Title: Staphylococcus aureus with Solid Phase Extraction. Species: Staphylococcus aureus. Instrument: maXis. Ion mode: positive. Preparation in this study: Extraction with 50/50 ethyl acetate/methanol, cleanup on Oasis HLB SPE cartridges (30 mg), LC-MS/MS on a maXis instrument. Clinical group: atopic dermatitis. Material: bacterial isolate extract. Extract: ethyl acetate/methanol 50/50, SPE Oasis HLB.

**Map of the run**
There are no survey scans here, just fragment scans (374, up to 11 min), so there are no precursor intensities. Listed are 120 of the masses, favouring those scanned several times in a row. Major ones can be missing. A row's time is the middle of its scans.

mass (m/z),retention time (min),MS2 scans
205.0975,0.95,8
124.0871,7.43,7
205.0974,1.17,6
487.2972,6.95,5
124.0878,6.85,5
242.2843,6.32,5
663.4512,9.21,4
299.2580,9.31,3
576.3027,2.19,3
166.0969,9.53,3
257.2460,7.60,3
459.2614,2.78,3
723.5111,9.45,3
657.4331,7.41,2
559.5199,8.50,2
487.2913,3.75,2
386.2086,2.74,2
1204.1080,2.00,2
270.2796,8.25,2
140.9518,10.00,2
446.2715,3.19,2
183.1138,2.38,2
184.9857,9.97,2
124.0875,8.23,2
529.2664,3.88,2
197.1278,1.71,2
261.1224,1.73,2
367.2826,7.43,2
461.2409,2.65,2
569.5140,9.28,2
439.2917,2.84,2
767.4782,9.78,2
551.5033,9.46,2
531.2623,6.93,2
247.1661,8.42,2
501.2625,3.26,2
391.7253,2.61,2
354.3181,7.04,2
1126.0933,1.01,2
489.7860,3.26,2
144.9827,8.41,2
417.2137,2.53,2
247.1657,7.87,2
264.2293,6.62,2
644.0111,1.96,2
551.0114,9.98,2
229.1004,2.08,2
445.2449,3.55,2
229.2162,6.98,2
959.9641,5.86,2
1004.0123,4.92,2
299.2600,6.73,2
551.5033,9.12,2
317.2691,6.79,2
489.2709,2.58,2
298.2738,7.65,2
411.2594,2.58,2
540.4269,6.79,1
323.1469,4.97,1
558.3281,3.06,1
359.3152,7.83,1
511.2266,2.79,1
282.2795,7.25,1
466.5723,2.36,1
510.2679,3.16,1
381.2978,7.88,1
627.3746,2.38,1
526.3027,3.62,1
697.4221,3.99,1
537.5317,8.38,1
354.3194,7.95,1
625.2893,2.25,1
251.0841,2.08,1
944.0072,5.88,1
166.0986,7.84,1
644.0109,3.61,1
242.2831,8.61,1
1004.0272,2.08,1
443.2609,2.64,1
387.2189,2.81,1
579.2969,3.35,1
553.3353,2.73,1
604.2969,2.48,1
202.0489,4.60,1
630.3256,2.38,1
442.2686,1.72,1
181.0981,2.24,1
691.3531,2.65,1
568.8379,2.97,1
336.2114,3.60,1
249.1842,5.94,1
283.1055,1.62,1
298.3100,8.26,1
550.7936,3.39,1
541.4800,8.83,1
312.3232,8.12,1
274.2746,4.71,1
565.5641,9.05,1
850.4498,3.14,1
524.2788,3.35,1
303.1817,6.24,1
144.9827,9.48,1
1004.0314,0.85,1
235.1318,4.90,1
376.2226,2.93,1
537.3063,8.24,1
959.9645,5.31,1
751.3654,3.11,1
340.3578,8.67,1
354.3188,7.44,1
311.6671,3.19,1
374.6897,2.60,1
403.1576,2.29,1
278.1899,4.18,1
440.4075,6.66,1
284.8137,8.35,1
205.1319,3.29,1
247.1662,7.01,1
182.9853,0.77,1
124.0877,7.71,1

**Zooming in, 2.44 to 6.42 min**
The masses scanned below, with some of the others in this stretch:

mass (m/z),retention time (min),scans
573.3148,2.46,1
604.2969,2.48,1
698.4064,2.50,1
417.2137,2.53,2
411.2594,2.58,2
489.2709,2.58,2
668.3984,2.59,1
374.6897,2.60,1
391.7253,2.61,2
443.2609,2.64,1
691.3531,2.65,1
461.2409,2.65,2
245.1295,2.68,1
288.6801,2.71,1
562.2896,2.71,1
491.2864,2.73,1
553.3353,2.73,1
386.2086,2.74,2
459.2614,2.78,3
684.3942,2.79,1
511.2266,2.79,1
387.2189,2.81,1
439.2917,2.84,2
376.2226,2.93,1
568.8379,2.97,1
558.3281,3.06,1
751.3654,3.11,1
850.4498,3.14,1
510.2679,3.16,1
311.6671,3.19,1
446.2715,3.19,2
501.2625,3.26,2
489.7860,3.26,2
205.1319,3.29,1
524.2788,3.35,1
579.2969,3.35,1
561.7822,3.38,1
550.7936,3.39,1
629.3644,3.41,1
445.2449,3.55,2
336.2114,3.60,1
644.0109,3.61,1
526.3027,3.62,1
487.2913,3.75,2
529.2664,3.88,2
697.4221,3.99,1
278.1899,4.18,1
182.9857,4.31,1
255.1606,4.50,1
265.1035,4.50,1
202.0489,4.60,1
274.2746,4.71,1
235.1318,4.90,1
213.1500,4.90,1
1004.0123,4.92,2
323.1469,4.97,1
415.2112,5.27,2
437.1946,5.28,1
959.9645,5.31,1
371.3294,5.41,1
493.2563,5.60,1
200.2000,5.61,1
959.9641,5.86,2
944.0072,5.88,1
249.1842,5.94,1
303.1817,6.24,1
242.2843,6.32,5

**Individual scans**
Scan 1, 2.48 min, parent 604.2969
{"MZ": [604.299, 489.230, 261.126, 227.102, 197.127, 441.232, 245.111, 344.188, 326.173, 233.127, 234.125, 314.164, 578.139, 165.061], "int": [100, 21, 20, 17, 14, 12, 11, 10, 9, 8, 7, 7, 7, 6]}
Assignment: Best ion formula, uncertain: C29H42N5O9+.
Possible structures for C29H41N5O9 [M+H]+ (probability): beta-casochemotide-1, CC(C)C(NC(=O)C1CCCN1C(=O)C(N)Cc1ccc(O)cc1)C(=O)NC(CCC(=O)O)C(=O)N1CCCC1C(=O)O (0.21); none of these (0.79)
Fragment ions: m/z 197.127 C10H17N2O2+; m/z 227.102 C10H15N2O4+; m/z 233.127 C13H17N2O2+; m/z 261.126 C19H17O+; m/z 489.230 C24H33N4O7+; m/z 604.299 C29H42N5O9+ (precursor)

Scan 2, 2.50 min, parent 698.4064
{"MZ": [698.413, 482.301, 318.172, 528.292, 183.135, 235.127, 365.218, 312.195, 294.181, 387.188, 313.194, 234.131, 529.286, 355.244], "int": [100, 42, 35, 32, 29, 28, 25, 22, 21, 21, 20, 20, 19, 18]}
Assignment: Likely formula C32H55N7O10 ([M+H]+, ion C32H56N7O10+). Likely class: Polypeptides. A better scan would help confirm this.
Fragment ions: m/z 183.135 C7H15N6+; m/z 698.413 C32H56N7O10+ (precursor)

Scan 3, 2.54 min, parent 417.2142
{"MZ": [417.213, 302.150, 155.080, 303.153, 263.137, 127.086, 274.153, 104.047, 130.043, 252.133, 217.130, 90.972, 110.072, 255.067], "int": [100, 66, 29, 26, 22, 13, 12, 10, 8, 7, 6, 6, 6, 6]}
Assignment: Likely formula C21H28N4O5 ([M+H]+, ion C21H29N4O5+). Likely class: Polypeptides. A better scan would help confirm this.
Possible structures for C21H28N4O5 [M+H]+ (probability): NCC(=O)N1CCCC1C(=O)NC(Cc1ccccc1)C(=O)N1CCCC1C(=O)O (in silico) (0.13); none of these (0.87)
Fragment ions: m/z 104.047 C7H6N+; m/z 127.086 C6H11N2O+; m/z 155.080 C7H11N2O2+; m/z 252.133 C12H18N3O3+; m/z 274.153 C15H20N3O2+; m/z 302.150 C16H20N3O3+; m/z 417.213 C21H29N4O5+ (precursor)

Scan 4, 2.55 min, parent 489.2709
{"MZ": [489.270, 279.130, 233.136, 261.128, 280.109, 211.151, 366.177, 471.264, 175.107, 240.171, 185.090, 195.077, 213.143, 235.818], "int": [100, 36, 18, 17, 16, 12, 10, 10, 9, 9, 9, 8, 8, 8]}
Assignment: Tentatively CC(C)CC(N)C(=O)N1CCCC1C(=O)NC(Cc1ccc(O)cc1)C(=O)N1CCCC1C(=O)O or a related isomer (C25H36N4O6, [M+H]+). Likely class: Polypeptides. A better scan would help confirm this.
Possible structures for C25H36N4O6 [M+H]+ (probability): CC(C)CC(N)C(=O)N1CCCC1C(=O)NC(Cc1ccc(O)cc1)C(=O)N1CCCC1C(=O)O (0.27); CCC(C)C(N)C(=O)N1CCCC1C(=O)NC(Cc1ccc(O)cc1)C(=O)N1CCCC1C(=O)O (in silico) (0.04); none of these (0.69)
Fragment ions: m/z 175.107 C7H15N2O3+; m/z 185.090 C8H13N2O3+; m/z 195.077 C9H11N2O3+; m/z 261.128 C19H17O+; m/z 489.270 C25H37N4O6+ (precursor)

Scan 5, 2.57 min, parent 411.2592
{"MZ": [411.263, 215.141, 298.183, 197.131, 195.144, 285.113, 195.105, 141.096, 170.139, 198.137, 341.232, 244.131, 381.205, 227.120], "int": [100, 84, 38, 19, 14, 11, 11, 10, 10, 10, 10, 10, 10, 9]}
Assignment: Likely formula C20H34N4O5 ([M+H]+, ion C20H35N4O5+). A better scan would help confirm this.
Fragment ions: m/z 195.144 C6H19N4O3+; m/z 197.131 C15H17+; m/z 244.131 C10H18N3O4+; m/z 411.263 C20H35N4O5+ (precursor)

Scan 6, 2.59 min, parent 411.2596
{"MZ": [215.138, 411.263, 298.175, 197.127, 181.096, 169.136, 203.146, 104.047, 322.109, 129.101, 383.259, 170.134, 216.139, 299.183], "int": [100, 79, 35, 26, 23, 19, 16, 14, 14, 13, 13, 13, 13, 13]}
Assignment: Likely formula C20H34N4O5 ([M+H]+, ion C20H35N4O5+). A better scan would help confirm this.
Fragment ions: m/z 129.101 C6H13N2O+; m/z 181.096 C9H13N2O2+; m/z 197.127 C10H17N2O2+; m/z 215.138 C10H19N2O3+; m/z 298.175 C14H24N3O4+; m/z 411.263 C20H35N4O5+ (precursor)

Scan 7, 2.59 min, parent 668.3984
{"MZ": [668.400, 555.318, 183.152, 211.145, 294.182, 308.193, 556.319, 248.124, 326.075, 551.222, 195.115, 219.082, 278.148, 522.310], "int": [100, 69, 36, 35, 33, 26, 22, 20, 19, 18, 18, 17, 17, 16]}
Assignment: Best ion formula, uncertain: C31H54N7O9+. A better scan would help confirm this.
Possible structures for C31H53N7O9 [M+H]+ (probability): CCC(C)C(N)C(=O)N1CCCC1C(=O)N1CCCC1C(=O)NC(CC(C)C)C(=O)NC(C(=O)NC(CCC(N)=O)C(=O)O)C(C)O (0.24); none of these (0.76)
Fragment ions: m/z 195.115 C15H15+; m/z 211.145 C11H19N2O2+; m/z 555.318 C30H43N4O6+; m/z 668.400 C31H54N7O9+ (precursor)

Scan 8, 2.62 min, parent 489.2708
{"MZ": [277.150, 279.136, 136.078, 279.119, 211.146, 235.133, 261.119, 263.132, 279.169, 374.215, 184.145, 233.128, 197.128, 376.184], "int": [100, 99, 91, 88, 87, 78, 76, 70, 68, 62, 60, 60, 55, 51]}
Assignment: Tentatively CC(C)CC(N)C(=O)N1CCCC1C(=O)NC(Cc1ccc(O)cc1)C(=O)N1CCCC1C(=O)O or a related isomer (C25H36N4O6, [M+H]+). Likely class: Polypeptides. A better scan would help confirm this.
Possible structures for C25H36N4O6 [M+H]+ (probability): CC(C)CC(N)C(=O)N1CCCC1C(=O)NC(Cc1ccc(O)cc1)C(=O)N1CCCC1C(=O)O (0.30); CCC(C)C(N)C(=O)N1CCCC1C(=O)NC(Cc1ccc(O)cc1)C(=O)N1CCCC1C(=O)O (in silico) (0.05); none of these (0.65)
Fragment ions: m/z 184.145 C9H18N3O+; m/z 197.128 C10H17N2O2+; m/z 211.146 C16H19+; m/z 233.128 C13H17N2O2+; m/z 235.133 C14H19O3+; m/z 261.119 C9H17N4O5+; m/z 263.132 C9H19N4O5+; m/z 277.150 C10H21N4O5+; m/z 279.119 C15H19O5+; m/z 279.136 C19H19O2+; m/z 279.169 C15H23N2O3+; m/z 376.184 C19H26N3O5+

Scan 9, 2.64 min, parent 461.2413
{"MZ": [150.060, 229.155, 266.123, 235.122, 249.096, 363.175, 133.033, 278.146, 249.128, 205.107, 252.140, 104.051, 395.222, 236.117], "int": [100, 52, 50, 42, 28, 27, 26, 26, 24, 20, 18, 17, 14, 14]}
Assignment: Likely formula C20H36N4O6S ([M+H]+, ion C20H37N4O6S+). Likely class: Carboxylic acids and derivatives. A better scan would help confirm this.
Possible structures for C20H36N4O6S [M+H]+ (probability): CCC(C)C(NC(=O)C1CCCN1C(=O)C(CCSC)NC(=O)C(N)C(C)O)C(=O)O (in silico) (0.11); CSCCC(NC(=O)C(N)C(C)O)C(=O)N1CCCC1C(=O)NC(CC(C)C)C(=O)O (in silico) (0.05); none of these (0.84)
Fragment ions: m/z 104.051 C4H10NS+; m/z 133.033 C5H9O2S+; m/z 229.155 C11H21N2O3+; m/z 236.117 C15H14N3+; m/z 266.123 C14H20NO2S+; m/z 363.175 C19H27N2O3S+

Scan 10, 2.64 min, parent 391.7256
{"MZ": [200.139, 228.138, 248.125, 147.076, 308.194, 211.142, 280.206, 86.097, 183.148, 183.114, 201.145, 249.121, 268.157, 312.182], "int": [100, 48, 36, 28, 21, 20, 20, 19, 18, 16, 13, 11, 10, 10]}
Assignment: Small ions: 86.097 C5H12N+. Often a marker: 86.097 (leucine or isoleucine immonium); isomers are possible.

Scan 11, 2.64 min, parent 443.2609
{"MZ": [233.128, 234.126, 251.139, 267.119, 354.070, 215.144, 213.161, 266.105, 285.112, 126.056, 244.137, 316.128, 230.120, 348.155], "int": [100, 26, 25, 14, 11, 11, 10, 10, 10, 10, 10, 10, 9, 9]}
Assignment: The ion is C22H36N4NaO4+. A better scan would help confirm this.
Fragment ions: m/z 126.056 C6H8NO2+; m/z 215.144 C15H19O+; m/z 267.119 C13H16N4NaO+; m/z 285.112 C15H18NaO4+; m/z 316.128 C14H19N3NaO4+

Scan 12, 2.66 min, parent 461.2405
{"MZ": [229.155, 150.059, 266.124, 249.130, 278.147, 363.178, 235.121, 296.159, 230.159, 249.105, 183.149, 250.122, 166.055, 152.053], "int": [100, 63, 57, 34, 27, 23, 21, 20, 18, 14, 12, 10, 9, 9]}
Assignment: Likely formula C20H36N4O6S ([M+H]+, ion C20H37N4O6S+). Likely class: Carboxylic acids and derivatives. A better scan would help confirm this.
Possible structures for C20H36N4O6S [M+H]+ (probability): CCC(C)C(NC(=O)C1CCCN1C(=O)C(CCSC)NC(=O)C(N)C(C)O)C(=O)O (in silico) (0.11); CSCCC(NC(=O)C(N)C(C)O)C(=O)N1CCCC1C(=O)NC(CC(C)C)C(=O)O (in silico) (0.05); none of these (0.84)
Fragment ions: m/z 150.059 C5H12NO2S+; m/z 152.053 C8H10NS+; m/z 183.149 C10H19N2O+; m/z 229.155 C11H21N2O3+; m/z 278.147 C14H20N3O3+; m/z 296.159 C14H22N3O4+; m/z 363.178 C17H31O6S+ (loss of C3H6N4)

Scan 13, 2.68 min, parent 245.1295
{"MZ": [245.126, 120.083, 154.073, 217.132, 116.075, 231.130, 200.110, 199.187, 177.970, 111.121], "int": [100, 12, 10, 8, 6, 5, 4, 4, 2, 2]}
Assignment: Best ion formula, uncertain: C14H17N2O2+.

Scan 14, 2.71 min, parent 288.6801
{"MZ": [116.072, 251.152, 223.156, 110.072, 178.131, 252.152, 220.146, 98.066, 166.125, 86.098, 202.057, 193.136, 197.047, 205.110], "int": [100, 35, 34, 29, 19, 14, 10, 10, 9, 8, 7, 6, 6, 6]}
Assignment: Small ions: 86.098 C5H12N+.

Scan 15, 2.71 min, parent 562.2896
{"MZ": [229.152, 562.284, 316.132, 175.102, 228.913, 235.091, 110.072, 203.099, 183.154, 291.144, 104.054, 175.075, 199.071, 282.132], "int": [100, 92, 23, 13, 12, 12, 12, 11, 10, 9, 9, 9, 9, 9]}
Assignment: Likely formula C24H43N5O8S ([M+H]+, ion C24H44N5O8S+). A better scan would help confirm this.
Fragment ions: m/z 110.072 C5H8N3+; m/z 175.075 C11H11O2+; m/z 199.071 C8H11N2O4+; m/z 316.132 C13H22N3O4S+; m/z 562.284 C24H44N5O8S+ (precursor)

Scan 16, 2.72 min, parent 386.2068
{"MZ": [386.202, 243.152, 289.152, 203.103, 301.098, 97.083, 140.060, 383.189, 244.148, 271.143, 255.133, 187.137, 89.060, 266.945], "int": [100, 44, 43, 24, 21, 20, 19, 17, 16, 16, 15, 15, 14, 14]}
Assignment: Small ions: 89.060 C4H9O2+. Often a marker: 89.060 (polyethylene glycol unit); isomers are possible.

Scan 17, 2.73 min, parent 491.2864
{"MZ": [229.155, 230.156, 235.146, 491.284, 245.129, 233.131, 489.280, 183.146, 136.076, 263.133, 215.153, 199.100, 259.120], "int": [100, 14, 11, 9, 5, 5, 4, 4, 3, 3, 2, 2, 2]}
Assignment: Likely formula C25H38N4O6 ([M+H]+, ion C25H39N4O6+). Likely class: Carboxylic acids and derivatives.
Possible structures for C25H38N4O6 [M+H]+ (probability): tyrosyl-l-valyl-l-prolyl-l-leucine, CC(C)CC(NC(=O)C1CCCN1C(=O)C(NC(=O)C(N)Cc1ccc(O)cc1)C(C)C)C(=O)O (0.46); CCC(C)C(NC(=O)C1CCCN1C(=O)C(NC(=O)C(N)Cc1ccc(O)cc1)C(C)C)C(=O)O (in silico) (0.09); none of these (0.45)
Fragment ions: m/z 229.155 C11H21N2O3+; m/z 233.131 C18H17+

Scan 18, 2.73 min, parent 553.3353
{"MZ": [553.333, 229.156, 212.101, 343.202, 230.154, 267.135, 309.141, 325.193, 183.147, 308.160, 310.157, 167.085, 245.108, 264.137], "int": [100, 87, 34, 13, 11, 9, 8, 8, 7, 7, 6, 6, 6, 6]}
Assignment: Likely formula C26H44N6O7 ([M+H]+, ion C26H45N6O7+). A better scan would help confirm this.
Fragment ions: m/z 167.085 C13H11+; m/z 230.154 C15H20NO+; m/z 264.137 C18H18NO+; m/z 308.160 C15H22N3O4+; m/z 310.157 C11H24N3O7+; m/z 325.193 C13H29N2O7+; m/z 553.333 C26H45N6O7+ (precursor)

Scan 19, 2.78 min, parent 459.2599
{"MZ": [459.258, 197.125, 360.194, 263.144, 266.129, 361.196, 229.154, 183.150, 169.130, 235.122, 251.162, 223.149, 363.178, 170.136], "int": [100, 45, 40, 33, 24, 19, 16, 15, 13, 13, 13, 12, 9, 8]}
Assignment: Likely formula C24H34N4O5 ([M+H]+, ion C24H35N4O5+). Likely class: Polypeptides. A better scan would help confirm this.
Possible structures for C24H34N4O5 [M+H]+ (probability): CC(C)C(N)C(=O)N1CCCC1C(=O)N1CCCC1C(=O)NC(Cc1ccccc1)C(=O)O (in silico) (0.19); none of these (0.81)
Fragment ions: m/z 183.150 C10H19N2O+; m/z 197.125 C5H17N4O4+; m/z 223.149 C17H19+; m/z 229.154 C11H21N2O3+; m/z 235.122 C16H15N2+; m/z 263.144 C19H19O+; m/z 266.129 C16H16N3O+; m/z 459.258 C24H35N4O5+ (precursor)

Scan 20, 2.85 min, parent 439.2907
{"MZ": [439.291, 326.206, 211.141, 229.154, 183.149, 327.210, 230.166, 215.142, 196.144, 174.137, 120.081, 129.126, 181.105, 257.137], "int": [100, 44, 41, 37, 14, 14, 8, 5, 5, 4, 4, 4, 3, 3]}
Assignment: Likely formula C22H38N4O5 ([M+H]+, ion C22H39N4O5+). Likely class: Polypeptides.
Possible structures for C22H38N4O5 [M+H]+ (probability): CC(C)CC(N)C(=O)N1CCCC1C(=O)N1CCCC1C(=O)NC(CC(C)C)C(=O)O (0.09); CCC(C)C(N)C(=O)N1CCCC1C(=O)N1CCCC1C(=O)NC(CC(C)C)C(=O)O (in silico) (0.07); CCC(C)C(NC(=O)C1CCCN1C(=O)C1CCCN1C(=O)C(N)CC(C)C)C(=O)O (in silico) (0.04); CCC(C)C(N)C(=O)N1CCCC1C(=O)N1CCCC1C(=O)NC(C(=O)O)C(C)CC (in silico) (0.04); none of these (0.76)
Fragment ions: m/z 120.081 C8H10N+; m/z 129.126 C8H17O+; m/z 183.149 C10H19N2O+; m/z 196.144 C10H18N3O+; m/z 211.141 C6H19N4O4+; m/z 215.142 C15H19O+; m/z 229.154 C11H21N2O3+; m/z 257.137 C13H21O5+; m/z 326.206 C16H28N3O4+; m/z 439.291 C22H39N4O5+ (precursor)

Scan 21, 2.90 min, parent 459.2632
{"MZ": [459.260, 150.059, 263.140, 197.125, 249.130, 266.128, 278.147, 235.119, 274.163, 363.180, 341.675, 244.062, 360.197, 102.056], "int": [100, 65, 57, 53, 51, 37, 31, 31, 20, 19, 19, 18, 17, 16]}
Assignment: Best ion formula, uncertain: C24H35N4O5+. A better scan would help confirm this.
Fragment ions: m/z 102.056 C4H8NO2+; m/z 197.125 C5H17N4O4+; m/z 266.128 C16H16N3O+; m/z 274.163 C13H24NO5+; m/z 278.147 C14H20N3O3+; m/z 363.180 C21H23N4O2+; m/z 459.260 C24H35N4O5+ (precursor)

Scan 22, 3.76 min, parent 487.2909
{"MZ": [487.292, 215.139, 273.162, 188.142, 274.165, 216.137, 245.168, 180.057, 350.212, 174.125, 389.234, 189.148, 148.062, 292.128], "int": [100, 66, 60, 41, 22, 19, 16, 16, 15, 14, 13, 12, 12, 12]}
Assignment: Likely formula C26H38N4O5 ([M+H]+, ion C26H39N4O5+). A better scan would help confirm this.
Fragment ions: m/z 174.125 C12H16N+; m/z 188.142 C13H18N+; m/z 215.139 C10H19N2O3+; m/z 216.137 C14H18NO+; m/z 292.128 C14H18N3O4+; m/z 350.212 C23H28NO2+; m/z 487.292 C26H39N4O5+ (precursor)

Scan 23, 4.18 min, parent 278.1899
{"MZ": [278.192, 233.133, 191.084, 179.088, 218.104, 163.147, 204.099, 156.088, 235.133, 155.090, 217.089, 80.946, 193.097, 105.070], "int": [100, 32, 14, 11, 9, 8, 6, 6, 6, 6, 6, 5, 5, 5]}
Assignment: The ion is C20H24N+.
Fragment ions: m/z 105.070 C8H9+; m/z 163.147 C12H19+; m/z 191.084 C15H11+ (loss of C5H13N); m/z 233.133 C18H17+ (loss of C2H7N); m/z 278.192 C20H24N+ (precursor)

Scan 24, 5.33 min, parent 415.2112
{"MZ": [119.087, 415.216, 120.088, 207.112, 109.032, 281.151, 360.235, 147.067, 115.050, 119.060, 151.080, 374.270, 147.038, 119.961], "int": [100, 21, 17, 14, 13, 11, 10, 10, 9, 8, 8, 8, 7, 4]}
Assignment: Best ion formula, uncertain: C24H31O6+.
Fragment ions: m/z 119.087 C9H11+; m/z 281.151 C19H21O2+

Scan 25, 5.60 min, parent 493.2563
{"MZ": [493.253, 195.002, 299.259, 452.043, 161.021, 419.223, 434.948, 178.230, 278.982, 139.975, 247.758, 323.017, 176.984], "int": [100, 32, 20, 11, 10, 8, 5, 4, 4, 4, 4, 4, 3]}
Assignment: Tentatively the lipid LPG 15:0 (C21H43O9P, [M+Na]+). A better scan would help confirm this.
Fragment ions: m/z 299.259 C18H35O3+; m/z 493.253 C21H43NaO9P+ (precursor)

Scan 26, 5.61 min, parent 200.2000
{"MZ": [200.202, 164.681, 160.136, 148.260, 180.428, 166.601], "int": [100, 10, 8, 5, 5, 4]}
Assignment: Best ion formula, uncertain: C12H26NO+. A better scan would help confirm this.

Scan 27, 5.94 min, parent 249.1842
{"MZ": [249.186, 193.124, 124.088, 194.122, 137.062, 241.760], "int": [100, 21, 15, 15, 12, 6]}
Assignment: Best ion formula, uncertain: C16H25O2+. A better scan would help confirm this.

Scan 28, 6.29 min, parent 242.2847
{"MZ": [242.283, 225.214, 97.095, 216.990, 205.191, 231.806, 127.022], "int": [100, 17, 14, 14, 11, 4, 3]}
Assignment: Best ion formula, uncertain: C16H36N+. A better scan would help confirm this.

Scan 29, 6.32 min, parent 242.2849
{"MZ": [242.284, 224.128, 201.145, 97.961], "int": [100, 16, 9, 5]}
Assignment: Best ion formula, uncertain: C16H36N+.

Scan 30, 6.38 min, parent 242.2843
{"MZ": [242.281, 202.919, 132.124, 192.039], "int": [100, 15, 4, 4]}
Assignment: Best ion formula, uncertain: C16H36N+.

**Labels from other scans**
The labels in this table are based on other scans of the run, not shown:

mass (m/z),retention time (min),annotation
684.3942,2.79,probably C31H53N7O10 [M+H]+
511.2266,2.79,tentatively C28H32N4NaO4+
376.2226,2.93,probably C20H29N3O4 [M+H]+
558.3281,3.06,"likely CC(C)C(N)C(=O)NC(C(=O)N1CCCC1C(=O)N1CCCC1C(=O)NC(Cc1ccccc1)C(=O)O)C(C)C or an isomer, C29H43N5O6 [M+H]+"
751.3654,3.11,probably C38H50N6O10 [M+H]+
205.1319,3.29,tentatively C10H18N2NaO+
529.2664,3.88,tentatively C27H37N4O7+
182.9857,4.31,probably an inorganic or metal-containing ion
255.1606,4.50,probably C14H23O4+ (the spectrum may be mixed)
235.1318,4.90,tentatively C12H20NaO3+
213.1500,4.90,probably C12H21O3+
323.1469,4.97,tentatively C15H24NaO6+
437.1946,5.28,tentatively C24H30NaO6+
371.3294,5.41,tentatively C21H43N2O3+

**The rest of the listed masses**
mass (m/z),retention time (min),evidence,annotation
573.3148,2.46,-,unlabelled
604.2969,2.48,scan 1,tentatively C29H42N5O9+
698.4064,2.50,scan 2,probably C32H55N7O10 [M+H]+
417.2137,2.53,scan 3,probably C21H28N4O5 [M+H]+
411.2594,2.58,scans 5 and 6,probably C20H34N4O5 [M+H]+
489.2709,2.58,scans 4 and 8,"tentatively CC(C)CC(N)C(=O)N1CCCC1C(=O)NC(Cc1ccc(O)cc1)C(=O)N1CCCC1C(=O)O or an isomer, C25H36N4O6 [M+H]+"
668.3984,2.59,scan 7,tentatively C31H54N7O9+
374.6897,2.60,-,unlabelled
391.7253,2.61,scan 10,unlabelled
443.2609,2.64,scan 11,probably C22H36N4NaO4+
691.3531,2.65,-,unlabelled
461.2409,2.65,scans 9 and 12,probably C20H36N4O6S [M+H]+
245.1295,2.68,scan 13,tentatively C14H17N2O2+
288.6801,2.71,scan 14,unlabelled
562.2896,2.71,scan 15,probably C24H43N5O8S [M+H]+
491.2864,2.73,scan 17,probably C25H38N4O6 [M+H]+
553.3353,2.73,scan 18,probably C26H44N6O7 [M+H]+
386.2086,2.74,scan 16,unlabelled
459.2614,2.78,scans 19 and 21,probably C24H34N4O5 [M+H]+
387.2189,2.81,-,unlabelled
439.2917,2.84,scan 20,probably C22H38N4O5 [M+H]+
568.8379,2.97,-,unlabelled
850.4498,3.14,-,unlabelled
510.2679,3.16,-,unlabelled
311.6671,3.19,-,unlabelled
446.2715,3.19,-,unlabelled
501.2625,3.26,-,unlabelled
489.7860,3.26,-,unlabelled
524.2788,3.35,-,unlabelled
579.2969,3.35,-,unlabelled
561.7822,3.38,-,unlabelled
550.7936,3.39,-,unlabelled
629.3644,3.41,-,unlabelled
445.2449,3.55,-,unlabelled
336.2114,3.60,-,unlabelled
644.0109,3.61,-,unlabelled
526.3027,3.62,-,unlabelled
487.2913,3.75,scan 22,probably C26H38N4O5 [M+H]+
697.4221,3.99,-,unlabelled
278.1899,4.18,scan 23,C20H24N+
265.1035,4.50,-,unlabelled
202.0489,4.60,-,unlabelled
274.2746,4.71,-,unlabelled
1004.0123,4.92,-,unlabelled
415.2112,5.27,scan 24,tentatively C24H31O6+
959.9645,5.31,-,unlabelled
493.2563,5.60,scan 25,"tentatively LPG 15:0, C21H43O9P [M+Na]+"
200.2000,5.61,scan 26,tentatively C12H26NO+
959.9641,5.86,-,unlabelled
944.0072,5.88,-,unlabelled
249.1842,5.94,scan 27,tentatively C16H25O2+
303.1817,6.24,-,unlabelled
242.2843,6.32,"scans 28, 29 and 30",tentatively C16H36N+